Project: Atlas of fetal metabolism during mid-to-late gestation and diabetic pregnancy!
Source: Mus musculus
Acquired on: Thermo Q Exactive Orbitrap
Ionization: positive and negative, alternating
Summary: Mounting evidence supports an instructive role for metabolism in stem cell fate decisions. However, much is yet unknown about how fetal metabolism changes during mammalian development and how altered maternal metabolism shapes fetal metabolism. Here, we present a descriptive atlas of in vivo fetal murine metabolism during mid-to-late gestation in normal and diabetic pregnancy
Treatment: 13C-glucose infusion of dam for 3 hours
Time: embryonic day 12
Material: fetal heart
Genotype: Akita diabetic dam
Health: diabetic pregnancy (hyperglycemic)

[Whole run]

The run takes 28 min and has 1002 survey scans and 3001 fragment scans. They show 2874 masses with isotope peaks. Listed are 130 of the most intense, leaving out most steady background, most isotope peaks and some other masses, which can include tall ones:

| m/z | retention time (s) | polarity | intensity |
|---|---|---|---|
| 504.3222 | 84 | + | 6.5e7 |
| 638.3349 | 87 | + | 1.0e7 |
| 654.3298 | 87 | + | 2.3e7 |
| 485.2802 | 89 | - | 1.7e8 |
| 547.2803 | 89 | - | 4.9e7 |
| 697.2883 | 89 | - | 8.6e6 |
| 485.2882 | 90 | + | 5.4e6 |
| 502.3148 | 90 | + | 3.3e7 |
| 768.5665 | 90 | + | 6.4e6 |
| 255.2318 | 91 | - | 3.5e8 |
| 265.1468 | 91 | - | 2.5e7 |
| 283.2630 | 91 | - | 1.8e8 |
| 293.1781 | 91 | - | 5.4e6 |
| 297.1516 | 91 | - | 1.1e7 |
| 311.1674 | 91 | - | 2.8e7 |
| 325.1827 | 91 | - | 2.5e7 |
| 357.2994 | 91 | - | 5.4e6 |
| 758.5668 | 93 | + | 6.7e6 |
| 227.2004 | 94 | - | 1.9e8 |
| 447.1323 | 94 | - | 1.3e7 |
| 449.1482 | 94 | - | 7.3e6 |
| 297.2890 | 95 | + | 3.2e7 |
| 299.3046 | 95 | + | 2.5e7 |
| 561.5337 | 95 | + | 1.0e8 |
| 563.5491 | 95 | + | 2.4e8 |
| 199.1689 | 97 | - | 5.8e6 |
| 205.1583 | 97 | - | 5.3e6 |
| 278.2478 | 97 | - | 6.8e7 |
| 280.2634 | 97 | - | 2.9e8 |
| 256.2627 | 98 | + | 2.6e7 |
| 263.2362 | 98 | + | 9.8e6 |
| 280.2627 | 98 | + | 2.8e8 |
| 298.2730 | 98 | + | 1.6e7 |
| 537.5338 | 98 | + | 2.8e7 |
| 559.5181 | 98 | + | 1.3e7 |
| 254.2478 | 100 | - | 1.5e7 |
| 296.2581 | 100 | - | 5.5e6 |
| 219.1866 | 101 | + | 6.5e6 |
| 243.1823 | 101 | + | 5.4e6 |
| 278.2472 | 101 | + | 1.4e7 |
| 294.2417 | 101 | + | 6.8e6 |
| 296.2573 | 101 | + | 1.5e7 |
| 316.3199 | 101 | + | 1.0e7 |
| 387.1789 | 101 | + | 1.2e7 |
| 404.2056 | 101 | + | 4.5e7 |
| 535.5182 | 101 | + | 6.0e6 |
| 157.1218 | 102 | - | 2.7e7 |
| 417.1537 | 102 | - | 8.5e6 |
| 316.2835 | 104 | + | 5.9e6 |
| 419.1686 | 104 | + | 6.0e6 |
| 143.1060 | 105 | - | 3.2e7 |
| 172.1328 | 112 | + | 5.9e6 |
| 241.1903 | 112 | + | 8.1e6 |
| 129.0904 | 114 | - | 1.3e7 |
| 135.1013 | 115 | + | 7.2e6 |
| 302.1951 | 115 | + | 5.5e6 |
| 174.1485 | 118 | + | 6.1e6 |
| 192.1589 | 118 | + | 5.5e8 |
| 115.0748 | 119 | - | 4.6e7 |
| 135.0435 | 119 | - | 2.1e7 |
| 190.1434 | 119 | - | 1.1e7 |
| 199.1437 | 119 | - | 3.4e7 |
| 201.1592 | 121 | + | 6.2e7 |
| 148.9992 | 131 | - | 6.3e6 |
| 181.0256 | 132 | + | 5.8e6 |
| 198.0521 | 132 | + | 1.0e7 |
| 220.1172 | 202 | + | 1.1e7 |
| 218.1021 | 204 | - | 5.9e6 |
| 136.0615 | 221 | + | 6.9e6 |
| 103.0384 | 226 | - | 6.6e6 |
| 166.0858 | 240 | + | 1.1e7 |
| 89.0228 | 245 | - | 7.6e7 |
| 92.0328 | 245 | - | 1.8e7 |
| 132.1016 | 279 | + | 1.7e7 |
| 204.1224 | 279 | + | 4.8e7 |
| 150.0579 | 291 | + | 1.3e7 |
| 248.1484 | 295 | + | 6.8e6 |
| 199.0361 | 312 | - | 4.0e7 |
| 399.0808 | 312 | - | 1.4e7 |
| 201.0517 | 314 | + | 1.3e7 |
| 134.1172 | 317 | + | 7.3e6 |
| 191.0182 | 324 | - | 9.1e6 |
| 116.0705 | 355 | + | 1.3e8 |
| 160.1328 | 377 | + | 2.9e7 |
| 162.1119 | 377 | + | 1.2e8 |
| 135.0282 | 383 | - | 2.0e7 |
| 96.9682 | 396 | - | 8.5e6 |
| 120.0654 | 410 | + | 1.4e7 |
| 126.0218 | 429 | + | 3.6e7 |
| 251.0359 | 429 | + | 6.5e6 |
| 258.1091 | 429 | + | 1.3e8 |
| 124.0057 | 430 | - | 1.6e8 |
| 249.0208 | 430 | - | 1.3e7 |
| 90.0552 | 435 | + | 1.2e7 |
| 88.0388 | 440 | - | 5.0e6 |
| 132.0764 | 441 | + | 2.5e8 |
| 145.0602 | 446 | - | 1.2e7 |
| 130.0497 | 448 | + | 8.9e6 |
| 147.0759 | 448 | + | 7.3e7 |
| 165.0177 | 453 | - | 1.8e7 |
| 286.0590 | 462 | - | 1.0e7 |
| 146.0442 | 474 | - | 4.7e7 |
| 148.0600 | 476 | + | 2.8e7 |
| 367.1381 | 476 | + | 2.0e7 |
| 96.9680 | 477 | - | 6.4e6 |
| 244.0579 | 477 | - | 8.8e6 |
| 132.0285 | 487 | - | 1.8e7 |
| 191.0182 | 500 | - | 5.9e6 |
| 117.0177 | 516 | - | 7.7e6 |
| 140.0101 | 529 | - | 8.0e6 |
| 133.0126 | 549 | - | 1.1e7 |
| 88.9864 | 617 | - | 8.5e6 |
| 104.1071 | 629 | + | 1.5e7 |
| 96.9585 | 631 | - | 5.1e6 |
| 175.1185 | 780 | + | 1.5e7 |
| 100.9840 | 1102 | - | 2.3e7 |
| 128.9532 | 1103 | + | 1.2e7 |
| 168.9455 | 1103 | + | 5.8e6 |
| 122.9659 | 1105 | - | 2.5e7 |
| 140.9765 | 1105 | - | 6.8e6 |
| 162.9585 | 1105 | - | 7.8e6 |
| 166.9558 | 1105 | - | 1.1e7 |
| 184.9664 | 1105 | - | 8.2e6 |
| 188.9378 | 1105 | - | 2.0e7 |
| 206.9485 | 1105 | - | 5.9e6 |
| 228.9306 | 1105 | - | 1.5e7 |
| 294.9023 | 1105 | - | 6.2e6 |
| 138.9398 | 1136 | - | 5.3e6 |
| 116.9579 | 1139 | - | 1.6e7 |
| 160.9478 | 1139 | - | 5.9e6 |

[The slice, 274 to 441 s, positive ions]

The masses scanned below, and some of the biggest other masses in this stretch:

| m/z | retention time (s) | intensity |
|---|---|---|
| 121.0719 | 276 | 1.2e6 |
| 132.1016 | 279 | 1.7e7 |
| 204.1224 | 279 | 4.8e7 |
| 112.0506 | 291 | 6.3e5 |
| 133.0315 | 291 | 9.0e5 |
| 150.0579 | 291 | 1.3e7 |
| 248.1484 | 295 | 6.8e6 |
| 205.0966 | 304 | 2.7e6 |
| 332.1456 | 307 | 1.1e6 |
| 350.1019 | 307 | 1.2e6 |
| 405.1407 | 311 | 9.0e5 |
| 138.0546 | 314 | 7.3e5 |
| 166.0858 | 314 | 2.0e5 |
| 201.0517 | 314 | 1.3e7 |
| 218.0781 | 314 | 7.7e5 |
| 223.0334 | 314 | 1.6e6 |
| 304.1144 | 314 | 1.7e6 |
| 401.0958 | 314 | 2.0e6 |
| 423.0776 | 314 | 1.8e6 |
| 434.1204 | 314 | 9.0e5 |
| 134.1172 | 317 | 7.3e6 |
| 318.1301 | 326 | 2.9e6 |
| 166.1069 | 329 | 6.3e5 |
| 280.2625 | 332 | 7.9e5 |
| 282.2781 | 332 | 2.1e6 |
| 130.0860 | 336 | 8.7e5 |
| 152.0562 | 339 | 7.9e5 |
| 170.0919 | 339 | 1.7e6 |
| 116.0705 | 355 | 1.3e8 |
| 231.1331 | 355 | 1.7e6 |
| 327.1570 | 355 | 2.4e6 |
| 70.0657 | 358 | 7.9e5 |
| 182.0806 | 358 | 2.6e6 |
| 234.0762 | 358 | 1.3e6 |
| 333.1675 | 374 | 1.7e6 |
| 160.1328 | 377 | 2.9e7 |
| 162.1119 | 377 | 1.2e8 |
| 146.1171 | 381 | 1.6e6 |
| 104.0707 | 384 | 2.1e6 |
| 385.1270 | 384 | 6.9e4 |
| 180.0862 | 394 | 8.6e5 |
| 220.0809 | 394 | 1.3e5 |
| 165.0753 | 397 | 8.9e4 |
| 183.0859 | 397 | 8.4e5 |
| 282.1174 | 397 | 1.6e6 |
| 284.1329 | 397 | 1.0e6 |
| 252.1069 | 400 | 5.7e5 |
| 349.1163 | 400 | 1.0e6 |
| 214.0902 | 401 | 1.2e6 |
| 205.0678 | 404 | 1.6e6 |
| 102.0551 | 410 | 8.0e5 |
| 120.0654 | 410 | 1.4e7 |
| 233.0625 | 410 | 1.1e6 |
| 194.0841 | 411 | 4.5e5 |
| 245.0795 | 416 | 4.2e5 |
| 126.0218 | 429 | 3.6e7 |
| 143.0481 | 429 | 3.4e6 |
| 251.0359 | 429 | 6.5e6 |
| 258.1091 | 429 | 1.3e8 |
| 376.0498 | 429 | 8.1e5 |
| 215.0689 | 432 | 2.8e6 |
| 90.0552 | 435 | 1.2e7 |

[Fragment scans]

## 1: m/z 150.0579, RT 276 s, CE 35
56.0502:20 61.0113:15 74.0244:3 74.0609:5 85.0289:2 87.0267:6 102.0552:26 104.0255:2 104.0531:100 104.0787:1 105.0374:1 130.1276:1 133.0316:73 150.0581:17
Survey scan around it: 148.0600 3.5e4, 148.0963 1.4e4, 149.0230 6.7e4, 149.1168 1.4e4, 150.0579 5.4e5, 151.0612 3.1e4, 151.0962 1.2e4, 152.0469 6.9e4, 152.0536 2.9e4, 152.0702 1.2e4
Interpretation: Neutral formula C5H11NO2S ([M+H]+); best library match Methionine, SMILES CSCCC(N)C(=O)O.
Assigned peaks:
56.0502: C3H6N+ loss of C2H6O2S
61.0113: C2H5S+ loss of C3H7NO2
74.0244: C2H4NO2+ loss of C3H8S
74.0609: C3H8NO+ loss of C2H4OS
85.0289: C4H5O2+
87.0267: C4H7S+ loss of CH5NO2
102.0552: C4H8NO2+ loss of CH4S
104.0531: C4H10NS+ loss of CH2O2
133.0316: C5H9O2S+ loss of NH3
150.0581: C5H12NO2S+ (precursor)

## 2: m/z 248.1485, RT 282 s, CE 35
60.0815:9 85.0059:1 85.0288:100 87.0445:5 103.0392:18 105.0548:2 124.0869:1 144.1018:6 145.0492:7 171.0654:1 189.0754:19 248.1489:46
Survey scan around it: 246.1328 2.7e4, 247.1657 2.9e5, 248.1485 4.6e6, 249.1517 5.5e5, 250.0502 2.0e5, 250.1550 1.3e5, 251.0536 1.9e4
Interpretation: Lipid CAR 4:0;O (C11H21NO5, [M+H]+), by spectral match. The places of the oxygens and of any double bond are not determined.
Assigned peaks:
60.0815: C3H10N+
85.0288: C4H5O2+
103.0392: C4H7O3+
144.1018: C7H14NO2+
189.0754: C8H13O5+ loss of C3H9N
248.1489: C11H22NO5+ (precursor)

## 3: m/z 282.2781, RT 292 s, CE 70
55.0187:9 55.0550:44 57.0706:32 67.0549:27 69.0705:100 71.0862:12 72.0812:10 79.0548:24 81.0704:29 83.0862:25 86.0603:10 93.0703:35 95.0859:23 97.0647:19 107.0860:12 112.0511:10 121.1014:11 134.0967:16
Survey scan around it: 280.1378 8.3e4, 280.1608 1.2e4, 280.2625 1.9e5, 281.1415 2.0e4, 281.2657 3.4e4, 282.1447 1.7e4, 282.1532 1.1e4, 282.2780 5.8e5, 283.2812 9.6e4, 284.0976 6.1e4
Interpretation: The ion is C18H36NO+. Confidence 1.00.
Assigned peaks:
55.0187: C3H3O+
55.0550: C4H7+
57.0706: C4H9+
67.0549: C5H7+
69.0705: C5H9+
71.0862: C5H11+
72.0812: C4H10N+
79.0548: C6H7+
81.0704: C6H9+
83.0862: C6H11+
86.0603: C4H8NO+
93.0703: C7H9+
95.0859: C7H11+
97.0647: C6H9O+
107.0860: C8H11+
121.1014: C9H13+

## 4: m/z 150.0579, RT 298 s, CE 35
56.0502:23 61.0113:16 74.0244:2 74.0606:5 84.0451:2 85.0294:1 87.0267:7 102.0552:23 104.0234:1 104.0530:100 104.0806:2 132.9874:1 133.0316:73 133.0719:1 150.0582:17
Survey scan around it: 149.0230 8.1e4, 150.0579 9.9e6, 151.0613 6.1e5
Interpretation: Putatively Methionine (C5H11NO2S, [M+H]+): CSCCC(N)C(=O)O.
Assigned peaks:
56.0502: C3H6N+ loss of C2H6O2S
61.0113: C2H5S+ loss of C3H7NO2
74.0244: C2H4NO2+ loss of C3H8S
74.0606: C3H8NO+ loss of C2H4OS
85.0294: C4H5O2+
87.0267: C4H7S+ loss of CH5NO2
102.0552: C4H8NO2+ loss of CH4S
104.0530: C4H10NS+ loss of CH2O2
133.0316: C5H9O2S+ loss of NH3
150.0582: C5H12NO2S+ (precursor)

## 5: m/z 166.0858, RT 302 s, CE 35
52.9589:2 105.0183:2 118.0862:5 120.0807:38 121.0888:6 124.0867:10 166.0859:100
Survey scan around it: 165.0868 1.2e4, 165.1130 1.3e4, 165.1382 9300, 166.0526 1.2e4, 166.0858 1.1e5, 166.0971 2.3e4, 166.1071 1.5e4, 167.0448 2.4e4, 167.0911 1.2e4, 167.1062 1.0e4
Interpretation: Likely formula C9H11NO2 ([M+H]+, ion C9H12NO2+). Confidence 0.95.
Assigned peaks:
120.0807: C8H10N+ loss of CH2O2
121.0888: C8H11N+•
166.0859: C9H12NO2+ (precursor)
Candidates for C9H11NO2 [M+H]+, with the chance of each:
0.29 Phenylalanine, NC(Cc1ccccc1)C(=O)O
0.71 something else

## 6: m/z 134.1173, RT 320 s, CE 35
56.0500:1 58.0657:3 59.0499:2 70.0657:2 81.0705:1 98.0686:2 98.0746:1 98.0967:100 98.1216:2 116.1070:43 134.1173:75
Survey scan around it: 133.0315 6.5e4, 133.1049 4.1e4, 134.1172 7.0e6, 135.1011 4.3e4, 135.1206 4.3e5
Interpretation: C6H15NO2, seen as [M+H]+. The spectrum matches Diisopropanolamine, CC(O)CNCC(C)O (MSI level 2).
Assigned peaks:
56.0500: C3H6N+
58.0657: C3H8N+ loss of C3H8O2
59.0499: C3H7O+ loss of C3H9NO
70.0657: C4H8N+
81.0705: C6H9+ loss of 2 H2O + NH3
98.0967: C6H12N+ loss of 2 H2O
116.1070: C6H14NO+ loss of H2O
134.1173: C6H16NO2+ (precursor)

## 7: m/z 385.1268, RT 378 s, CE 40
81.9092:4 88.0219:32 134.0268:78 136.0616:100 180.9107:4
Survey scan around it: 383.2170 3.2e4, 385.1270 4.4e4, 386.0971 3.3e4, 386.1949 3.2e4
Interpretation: Best structure, with high confidence: S-adenosylhomocysteine, Nc1ncnc2c1ncn2C1OC(CSCCC(N)C(=O)O)C(O)C1O (C14H20N6O5S, [M+H]+). Confidence 0.91.
Assigned peaks:
88.0219: C3H6NS+
134.0268: C4H8NO2S+ from *SCCC(N)C(=O)O
Candidates for C14H20N6O5S [M+H]+, with the chance of each:
0.91 S-adenosylhomocysteine, Nc1ncnc2c1ncn2C1OC(CSCCC(N)C(=O)O)C(O)C1O
0.09 something else

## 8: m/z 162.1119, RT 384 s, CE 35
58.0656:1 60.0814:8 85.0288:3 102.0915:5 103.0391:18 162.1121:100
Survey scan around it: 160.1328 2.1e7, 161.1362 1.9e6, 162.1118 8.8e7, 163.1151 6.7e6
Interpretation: The ion is C7H16NO3+. Confidence 1.00.
Assigned peaks:
60.0814: C3H10N+
85.0288: C4H5O2+
102.0915: C5H12NO+ loss of C2H4O2
103.0391: C4H7O3+ loss of C3H9N
162.1121: C7H16NO3+ (precursor)

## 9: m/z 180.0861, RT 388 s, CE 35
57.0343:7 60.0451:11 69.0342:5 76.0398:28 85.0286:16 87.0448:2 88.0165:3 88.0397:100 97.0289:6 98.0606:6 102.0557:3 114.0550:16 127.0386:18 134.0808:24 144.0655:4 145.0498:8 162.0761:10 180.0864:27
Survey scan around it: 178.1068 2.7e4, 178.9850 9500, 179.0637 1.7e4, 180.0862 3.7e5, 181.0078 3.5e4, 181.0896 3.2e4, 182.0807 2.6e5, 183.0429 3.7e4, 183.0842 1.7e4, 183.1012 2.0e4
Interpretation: Likely formula C6H13NO5 ([M+H]+, ion C6H14NO5+). Confidence 0.99.
Assigned peaks:
57.0343: C3H5O+
60.0451: C2H6NO+
69.0342: C4H5O+
76.0398: C2H6NO2+
85.0286: C4H5O2+
88.0397: C3H6NO2+ loss of C3H8O3
97.0289: C5H5O2+
98.0606: C5H8NO+
114.0550: C5H8NO2+
127.0386: C6H7O3+ loss of 2 H2O + NH3
134.0808: C5H12NO3+ loss of CH2O2
145.0498: C6H9O4+ loss of H2O + NH3
162.0761: C6H12NO4+ loss of H2O
180.0864: C6H14NO5+ (precursor)
Candidates for C6H13NO5 [M+H]+, with the chance of each:
0.42 2-(2,3,4-trihydroxybutylamino)acetic acid, O=C(O)CNCC(O)C(O)CO
0.22 Tricine, O=C(O)CNC(CO)(CO)CO
0.05 2-amino-3-(2,3-dihydroxypropoxy)propanoic acid, NC(COCC(O)CO)C(=O)O
0.31 something else

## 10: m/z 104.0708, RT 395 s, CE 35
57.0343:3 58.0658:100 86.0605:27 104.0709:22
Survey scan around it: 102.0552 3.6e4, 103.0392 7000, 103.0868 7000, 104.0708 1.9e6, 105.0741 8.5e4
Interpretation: Likely 3-aminoisobutanoic acid, CC(CN)C(=O)O (C4H9NO2, [M+H]+). Confidence 0.70.
Assigned peaks:
58.0658: C3H8N+ loss of CH2O2
86.0605: C4H8NO+ loss of H2O
104.0709: C4H10NO2+ (precursor)
Candidates for C4H9NO2 [M+H]+, with the chance of each:
0.70 3-aminoisobutanoic acid, CC(CN)C(=O)O
0.30 something else

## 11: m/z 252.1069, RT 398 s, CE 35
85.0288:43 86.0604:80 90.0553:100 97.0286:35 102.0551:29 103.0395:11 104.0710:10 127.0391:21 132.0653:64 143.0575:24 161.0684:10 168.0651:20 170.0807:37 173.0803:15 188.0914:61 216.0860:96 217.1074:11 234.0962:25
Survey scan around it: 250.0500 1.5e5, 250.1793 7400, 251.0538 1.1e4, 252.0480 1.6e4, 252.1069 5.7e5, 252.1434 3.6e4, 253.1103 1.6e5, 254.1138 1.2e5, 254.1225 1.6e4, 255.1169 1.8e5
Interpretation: Precursor loses 2 H2O to 216.0860, CH2O2 + H2O to 188.0914, C6H10O5 to 90.0553. Low-mass fragments fit 132.0653 C5H10NO3+, 104.0710 C4H10NO2+, 103.0395 C4H7O3+, 102.0551 C4H8NO2+, 97.0286 C5H5O2+, 90.0553 C3H8NO2+, 86.0604 C4H8NO+, 85.0288 C4H5O2+.

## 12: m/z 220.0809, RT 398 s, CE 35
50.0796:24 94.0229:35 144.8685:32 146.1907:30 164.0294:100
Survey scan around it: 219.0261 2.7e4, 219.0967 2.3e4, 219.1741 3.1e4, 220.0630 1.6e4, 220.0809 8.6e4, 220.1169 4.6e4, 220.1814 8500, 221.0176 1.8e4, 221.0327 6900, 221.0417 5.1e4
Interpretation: The ion is C8H14NO6+. This scan alone may not settle the call. Much of the strong signal is not assigned to this ion.

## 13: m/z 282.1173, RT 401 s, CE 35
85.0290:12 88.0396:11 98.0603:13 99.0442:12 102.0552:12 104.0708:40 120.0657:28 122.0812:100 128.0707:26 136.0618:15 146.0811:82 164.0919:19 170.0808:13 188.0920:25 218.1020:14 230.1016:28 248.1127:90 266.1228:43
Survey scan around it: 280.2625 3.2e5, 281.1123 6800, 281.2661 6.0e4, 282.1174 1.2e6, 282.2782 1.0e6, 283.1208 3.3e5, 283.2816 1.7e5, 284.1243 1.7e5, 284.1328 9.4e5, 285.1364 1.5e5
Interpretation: The ion is C10H20NO8+. Confidence 0.96.
Assigned peaks:
85.0290: C4H5O2+
88.0396: C3H6NO2+
98.0603: C5H8NO+
99.0442: C5H7O2+
102.0552: C4H8NO2+
104.0708: C4H10NO2+
120.0657: C4H10NO3+
122.0812: C4H12NO3+
128.0707: C6H10NO2+
146.0811: C6H12NO3+
164.0919: C6H14NO4+
170.0808: C8H12NO3+
188.0920: C8H14NO4+ loss of C2H6O4
218.1020: C9H16NO5+ loss of CH2O2 + H2O

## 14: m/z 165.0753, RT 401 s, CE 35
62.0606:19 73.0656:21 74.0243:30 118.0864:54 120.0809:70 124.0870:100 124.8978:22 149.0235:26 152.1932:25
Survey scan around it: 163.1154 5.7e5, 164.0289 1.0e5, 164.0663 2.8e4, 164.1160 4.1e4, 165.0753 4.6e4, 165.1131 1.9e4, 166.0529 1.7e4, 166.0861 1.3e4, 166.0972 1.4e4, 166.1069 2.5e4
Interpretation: Low-mass fragments fit 73.0656 C4H9O+, 62.0606 C2H8NO+.

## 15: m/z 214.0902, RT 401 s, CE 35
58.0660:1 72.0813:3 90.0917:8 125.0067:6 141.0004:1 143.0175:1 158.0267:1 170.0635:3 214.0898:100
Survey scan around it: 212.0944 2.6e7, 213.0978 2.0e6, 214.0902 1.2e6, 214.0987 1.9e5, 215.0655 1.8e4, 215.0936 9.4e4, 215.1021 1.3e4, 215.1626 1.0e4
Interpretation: Best ion formula, uncertain: C7H18NO4S+. What was isolated is the M+2 isotope of that ion. Confidence 0.82.

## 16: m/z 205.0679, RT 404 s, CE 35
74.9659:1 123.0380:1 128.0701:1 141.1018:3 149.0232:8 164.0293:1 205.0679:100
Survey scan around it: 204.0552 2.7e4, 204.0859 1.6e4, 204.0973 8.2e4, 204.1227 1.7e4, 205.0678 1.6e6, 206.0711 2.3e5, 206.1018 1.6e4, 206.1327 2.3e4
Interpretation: Best ion formula, uncertain: C6H14NaO6+. This ion alone may not settle the call.

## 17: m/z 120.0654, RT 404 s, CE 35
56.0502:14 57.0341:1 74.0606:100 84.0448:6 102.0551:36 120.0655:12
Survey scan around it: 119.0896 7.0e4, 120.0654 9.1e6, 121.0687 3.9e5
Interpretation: The ion is C4H10NO3+. Confidence 1.00. Likely class: Carboxylic acids and derivatives.
Assigned peaks:
56.0502: C3H6N+ loss of CH2O2 + H2O
74.0606: C3H8NO+ loss of CH2O2
84.0448: C4H6NO+ loss of 2 H2O
102.0551: C4H8NO2+ loss of H2O
120.0655: C4H10NO3+ (precursor)

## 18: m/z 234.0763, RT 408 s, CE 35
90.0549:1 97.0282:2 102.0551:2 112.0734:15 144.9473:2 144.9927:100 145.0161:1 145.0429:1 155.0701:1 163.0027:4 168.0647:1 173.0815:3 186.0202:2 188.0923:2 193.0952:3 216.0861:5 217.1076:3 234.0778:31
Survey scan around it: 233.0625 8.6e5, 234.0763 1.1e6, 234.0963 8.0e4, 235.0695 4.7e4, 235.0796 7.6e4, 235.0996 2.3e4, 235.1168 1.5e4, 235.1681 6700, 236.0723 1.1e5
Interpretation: Tentatively C[N+](C)(CCO)CCCS(=O)(=O)[O-] (C7H17NO4S, [M+Na]+). Confidence 0.53.
Assigned peaks:
112.0734: C4H11NNaO+
144.9927: C3H6NaO3S+ loss of C4H11NO
234.0778: C7H17NNaO4S+ (precursor)
Candidates for C7H17NO4S [M+Na]+, with the chance of each:
0.53 C[N+](C)(CCO)CCCS(=O)(=O)[O-]
0.47 something else

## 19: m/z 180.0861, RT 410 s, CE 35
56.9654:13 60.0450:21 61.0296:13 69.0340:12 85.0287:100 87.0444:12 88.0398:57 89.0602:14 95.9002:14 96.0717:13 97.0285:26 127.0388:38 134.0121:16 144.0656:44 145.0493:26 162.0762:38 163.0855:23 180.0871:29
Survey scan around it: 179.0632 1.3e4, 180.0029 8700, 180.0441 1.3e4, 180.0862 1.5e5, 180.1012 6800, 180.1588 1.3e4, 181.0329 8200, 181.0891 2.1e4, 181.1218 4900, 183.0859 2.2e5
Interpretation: Likely formula C6H13NO5 ([M+H]+, ion C6H14NO5+). Confidence 0.80.
Assigned peaks:
60.0450: C2H6NO+
69.0340: C4H5O+
85.0287: C4H5O2+
87.0444: C4H7O2+ loss of C2H7NO3
88.0398: C3H6NO2+ loss of C3H8O3
89.0602: C4H9O2+ loss of C2H5NO3
97.0285: C5H5O2+
127.0388: C6H7O3+ loss of 2 H2O + NH3
144.0656: C6H10NO3+ loss of 2 H2O
145.0493: C6H9O4+ loss of H2O + NH3
162.0762: C6H12NO4+ loss of H2O
180.0871: C6H14NO5+ (precursor)
Candidates for C6H13NO5 [M+H]+, with the chance of each:
0.28 2-amino-6-(hydroxymethyl)oxane-3,4,5-triol, NC1OC(CO)C(O)C(O)C1O
0.07 3-amino-3-deoxy-glucopyranose, NC1C(O)C(O)OC(CO)C1O
0.07 2-amino-5-[(1R)-1,2-dihydroxyethyl]oxolane-3,4-diol, NC1OC(C(O)CO)C(O)C1O
0.04 2-amino-2,5-bis(hydroxymethyl)oxolane-3,4-diol, NC1(CO)OC(CO)C(O)C1O
0.04 Glucosamine, NC1C(O)OC(CO)C(O)C1O
0.50 something else

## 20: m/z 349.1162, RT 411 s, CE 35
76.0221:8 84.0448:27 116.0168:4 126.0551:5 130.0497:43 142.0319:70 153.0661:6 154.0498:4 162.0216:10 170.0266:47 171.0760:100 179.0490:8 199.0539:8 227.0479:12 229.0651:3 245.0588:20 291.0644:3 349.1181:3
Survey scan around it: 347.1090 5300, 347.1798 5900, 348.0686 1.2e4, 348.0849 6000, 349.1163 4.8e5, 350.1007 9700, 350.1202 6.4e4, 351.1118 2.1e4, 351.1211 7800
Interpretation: Likely formula C12H20N4O6S ([M+H]+, ion C12H21N4O6S+). Confidence 0.96.
Assigned peaks:
76.0221: C2H6NS+
84.0448: C4H6NO+
116.0168: C4H6NOS+
126.0551: C6H8NO2+
130.0497: C5H8NO3+
142.0319: C6H8NOS+
153.0661: C7H9N2O2+
162.0216: C5H8NO3S+
170.0266: C7H8NO2S+
171.0760: C7H11N2O3+
179.0490: C5H11N2O3S+
199.0539: C8H11N2O2S+
227.0479: C9H11N2O3S+
245.0588: C9H13N2O4S+
349.1181: C12H21N4O6S+ (precursor)

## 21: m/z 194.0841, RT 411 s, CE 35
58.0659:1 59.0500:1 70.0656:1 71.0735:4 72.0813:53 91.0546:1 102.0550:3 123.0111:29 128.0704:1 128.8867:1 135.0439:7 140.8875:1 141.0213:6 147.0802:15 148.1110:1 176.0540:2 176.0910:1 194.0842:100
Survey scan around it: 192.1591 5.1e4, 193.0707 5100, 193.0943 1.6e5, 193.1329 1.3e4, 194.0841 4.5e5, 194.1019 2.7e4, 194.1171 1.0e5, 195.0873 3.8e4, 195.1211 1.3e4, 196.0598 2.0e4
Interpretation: Best ion formula, uncertain: C7H16NO3S+. Confidence 0.77.
Assigned peaks:
72.0813: C4H10N+
102.0550: C4H8NO2+ loss of C3H8OS
123.0111: C3H7O3S+ loss of C4H9N
194.0842: C7H16NO3S+ (precursor)

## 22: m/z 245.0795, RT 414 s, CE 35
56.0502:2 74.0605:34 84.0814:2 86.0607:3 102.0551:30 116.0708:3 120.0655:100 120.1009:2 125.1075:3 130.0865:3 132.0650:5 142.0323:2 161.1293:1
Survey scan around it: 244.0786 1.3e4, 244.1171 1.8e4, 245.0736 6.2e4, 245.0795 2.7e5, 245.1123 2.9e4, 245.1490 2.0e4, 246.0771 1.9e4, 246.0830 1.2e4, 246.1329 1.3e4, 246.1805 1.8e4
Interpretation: Low-mass fragments fit 120.0655 C4H10NO3+, 102.0551 C4H8NO2+, 74.0605 C3H8NO+. Tentative formulas, best first: C6H17N2O6S+, score 0.26.

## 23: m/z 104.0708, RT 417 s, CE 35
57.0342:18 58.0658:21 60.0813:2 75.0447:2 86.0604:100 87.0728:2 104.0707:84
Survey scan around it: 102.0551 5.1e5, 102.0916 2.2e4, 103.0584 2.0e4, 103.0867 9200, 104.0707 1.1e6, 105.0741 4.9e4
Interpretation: Tentatively 3-aminoisobutanoic acid, CC(CN)C(=O)O (C4H9NO2, [M+H]+). Confidence 0.62.
Assigned peaks:
57.0342: C3H5O+ loss of CH5NO
58.0658: C3H8N+ loss of CH2O2
86.0604: C4H8NO+ loss of H2O
104.0707: C4H10NO2+ (precursor)
Candidates for C4H9NO2 [M+H]+, with the chance of each:
0.62 3-aminoisobutanoic acid, CC(CN)C(=O)O
0.38 something else

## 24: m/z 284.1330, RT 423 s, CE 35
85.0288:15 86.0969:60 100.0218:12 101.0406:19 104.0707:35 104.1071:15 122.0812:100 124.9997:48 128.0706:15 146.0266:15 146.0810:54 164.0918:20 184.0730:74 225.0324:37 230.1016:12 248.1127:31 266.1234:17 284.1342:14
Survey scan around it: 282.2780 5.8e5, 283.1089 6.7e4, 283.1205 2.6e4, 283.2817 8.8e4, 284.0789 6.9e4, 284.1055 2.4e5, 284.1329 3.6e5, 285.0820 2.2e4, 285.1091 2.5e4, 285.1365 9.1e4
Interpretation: Precursor loses H2O to 266.1234, 2 H2O to 248.1127, C6H10O5 to 122.0812, C6H12O6 to 104.0707. Low-mass fragments fit 146.0810 C6H12NO3+, 122.0812 C4H12NO3+, 104.1071 C5H14NO+, 104.0707 C4H10NO2+, 86.0969 C5H12N+, 85.0288 C4H5O2+.

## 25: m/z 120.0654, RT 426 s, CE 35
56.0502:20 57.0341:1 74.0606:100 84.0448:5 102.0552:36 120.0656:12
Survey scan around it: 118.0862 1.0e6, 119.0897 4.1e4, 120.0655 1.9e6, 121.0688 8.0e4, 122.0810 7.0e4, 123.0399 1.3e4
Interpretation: Likely formula C4H9NO3 ([M+H]+, ion C4H10NO3+). Confidence 1.00.
Assigned peaks:
56.0502: C3H6N+ loss of CH2O2 + H2O
74.0606: C3H8NO+ loss of CH2O2
84.0448: C4H6NO+ loss of 2 H2O
102.0552: C4H8NO2+ loss of H2O
120.0656: C4H10NO3+ (precursor)
Candidates for C4H9NO3 [M+H]+, with the chance of each:
0.16 threonine, CC(O)C(N)C(=O)O
0.84 something else

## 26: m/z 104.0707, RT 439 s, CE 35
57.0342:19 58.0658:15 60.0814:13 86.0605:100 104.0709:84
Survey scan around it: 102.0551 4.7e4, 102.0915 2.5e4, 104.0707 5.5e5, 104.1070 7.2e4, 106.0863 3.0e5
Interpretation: Tentatively 3-aminoisobutanoic acid, CC(CN)C(=O)O (C4H9NO2, [M+H]+). Confidence 0.62.
Assigned peaks:
57.0342: C3H5O+ loss of CH5NO
58.0658: C3H8N+ loss of CH2O2
60.0814: C3H10N+ loss of CO2
86.0605: C4H8NO+ loss of H2O
104.0709: C4H10NO2+ (precursor)
Candidates for C4H9NO2 [M+H]+, with the chance of each:
0.62 3-aminoisobutanoic acid, CC(CN)C(=O)O
0.38 something else

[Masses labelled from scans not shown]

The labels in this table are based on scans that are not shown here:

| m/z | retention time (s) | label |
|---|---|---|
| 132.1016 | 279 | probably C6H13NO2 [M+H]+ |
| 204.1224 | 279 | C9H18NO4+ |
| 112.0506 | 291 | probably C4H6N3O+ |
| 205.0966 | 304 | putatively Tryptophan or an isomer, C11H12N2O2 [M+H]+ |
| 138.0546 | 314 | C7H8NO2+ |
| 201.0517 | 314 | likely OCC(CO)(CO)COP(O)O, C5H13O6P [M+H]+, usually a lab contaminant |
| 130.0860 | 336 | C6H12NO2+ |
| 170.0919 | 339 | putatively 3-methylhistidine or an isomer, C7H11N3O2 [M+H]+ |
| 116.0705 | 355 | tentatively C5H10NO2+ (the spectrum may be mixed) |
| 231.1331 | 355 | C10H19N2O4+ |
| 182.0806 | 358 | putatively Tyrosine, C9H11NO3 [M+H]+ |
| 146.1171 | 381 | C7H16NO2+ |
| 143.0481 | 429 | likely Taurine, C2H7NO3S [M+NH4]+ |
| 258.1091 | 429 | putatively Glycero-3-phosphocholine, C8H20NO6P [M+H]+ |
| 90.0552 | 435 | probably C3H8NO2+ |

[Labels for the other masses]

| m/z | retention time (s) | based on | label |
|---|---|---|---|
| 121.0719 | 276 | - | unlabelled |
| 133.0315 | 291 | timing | probably [M+H-NH3]+ of the molecule that gives 150.0579 (putatively Methionine) |
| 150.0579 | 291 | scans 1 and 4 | putatively Methionine, C5H11NO2S [M+H]+ |
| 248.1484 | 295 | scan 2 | putatively CAR 4:0;O, C11H21NO5 [M+H]+ |
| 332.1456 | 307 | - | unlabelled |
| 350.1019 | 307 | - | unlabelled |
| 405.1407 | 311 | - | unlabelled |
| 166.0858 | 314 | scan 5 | probably C9H11NO2 [M+H]+ |
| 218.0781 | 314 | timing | probably [M+NH4]+ of the molecule that gives 201.0517 (likely OCC(CO)(CO)COP(O)O), usually a lab contaminant |
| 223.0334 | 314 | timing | probably [M+Na]+ of the molecule that gives 201.0517 (likely OCC(CO)(CO)COP(O)O), usually a lab contaminant |
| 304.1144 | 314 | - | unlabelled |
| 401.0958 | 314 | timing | probably [2M+H]+ of the molecule that gives 201.0517 (likely OCC(CO)(CO)COP(O)O), usually a lab contaminant |
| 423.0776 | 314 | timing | probably [2M+Na]+ of the molecule that gives 201.0517 (likely OCC(CO)(CO)COP(O)O), usually a lab contaminant |
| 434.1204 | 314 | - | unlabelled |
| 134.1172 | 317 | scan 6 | putatively Diisopropanolamine, C6H15NO2 [M+H]+, usually a lab contaminant |
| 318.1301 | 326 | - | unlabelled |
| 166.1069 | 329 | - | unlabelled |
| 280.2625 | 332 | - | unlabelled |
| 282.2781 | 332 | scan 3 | C18H36NO+ |
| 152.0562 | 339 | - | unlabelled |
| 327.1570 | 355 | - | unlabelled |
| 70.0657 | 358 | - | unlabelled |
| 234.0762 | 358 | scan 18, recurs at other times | tentatively C[N+](C)(CCO)CCCS(=O)(=O)[O-], C7H17NO4S [M+Na]+, usually a lab contaminant (perhaps background, or a peak's tail) |
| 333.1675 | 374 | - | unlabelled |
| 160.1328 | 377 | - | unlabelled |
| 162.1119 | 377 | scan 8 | C7H16NO3+ |
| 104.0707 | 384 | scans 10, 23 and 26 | likely 3-aminoisobutanoic acid, C4H9NO2 [M+H]+ |
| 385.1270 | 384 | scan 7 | S-adenosylhomocysteine, C14H20N6O5S [M+H]+ |
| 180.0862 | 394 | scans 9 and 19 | probably C6H13NO5 [M+H]+ |
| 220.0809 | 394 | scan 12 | probably C8H14NO6+ (the spectrum may be mixed) |
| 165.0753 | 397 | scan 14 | unlabelled |
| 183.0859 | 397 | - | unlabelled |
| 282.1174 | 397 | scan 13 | C10H20NO8+ |
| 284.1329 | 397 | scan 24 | unlabelled |
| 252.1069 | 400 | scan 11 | unlabelled |
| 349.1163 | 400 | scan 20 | probably C12H20N4O6S [M+H]+ |
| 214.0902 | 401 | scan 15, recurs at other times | perhaps an isotope peak of C7H18NO4S+ (perhaps background, or a peak's tail) |
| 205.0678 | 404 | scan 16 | tentatively C6H14NaO6+ |
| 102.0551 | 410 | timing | probably [M+H-H2O]+ of the molecule that gives 120.0654 (C4H9NO3) |
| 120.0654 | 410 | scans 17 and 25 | probably C4H9NO3 [M+H]+ |
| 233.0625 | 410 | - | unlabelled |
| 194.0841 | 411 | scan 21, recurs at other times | tentatively C7H16NO3S+ (perhaps background, or a peak's tail) |
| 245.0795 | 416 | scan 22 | unlabelled |
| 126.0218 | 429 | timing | probably [M+H]+ of the molecule that gives 143.0481 (likely Taurine) |
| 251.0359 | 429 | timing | probably [2M+H]+ of the molecule that gives 143.0481 (likely Taurine) |
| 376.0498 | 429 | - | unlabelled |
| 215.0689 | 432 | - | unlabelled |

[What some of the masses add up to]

- At 291 s, 2 masses probably come from one molecule, putatively Methionine (C5H11NO2S): 150.0579 [M+H]+ and 133.0315 [M+H-NH3]+.
- At 314 s, 5 masses probably come from one molecule, likely OCC(CO)(CO)COP(O)O (C5H13O6P), usually a lab contaminant: 201.0517 [M+H]+, 223.0334 [M+Na]+, 218.0781 [M+NH4]+, 401.0958 [2M+H]+ and 423.0776 [2M+Na]+.
- At 410 s, 2 masses probably come from one molecule, C4H9NO3: 120.0654 [M+H]+ and 102.0551 [M+H-H2O]+.
- At 429 s, 3 masses probably come from one molecule, likely Taurine (C2H7NO3S): 143.0481 [M+NH4]+, 126.0218 [M+H]+ and 251.0359 [2M+H]+.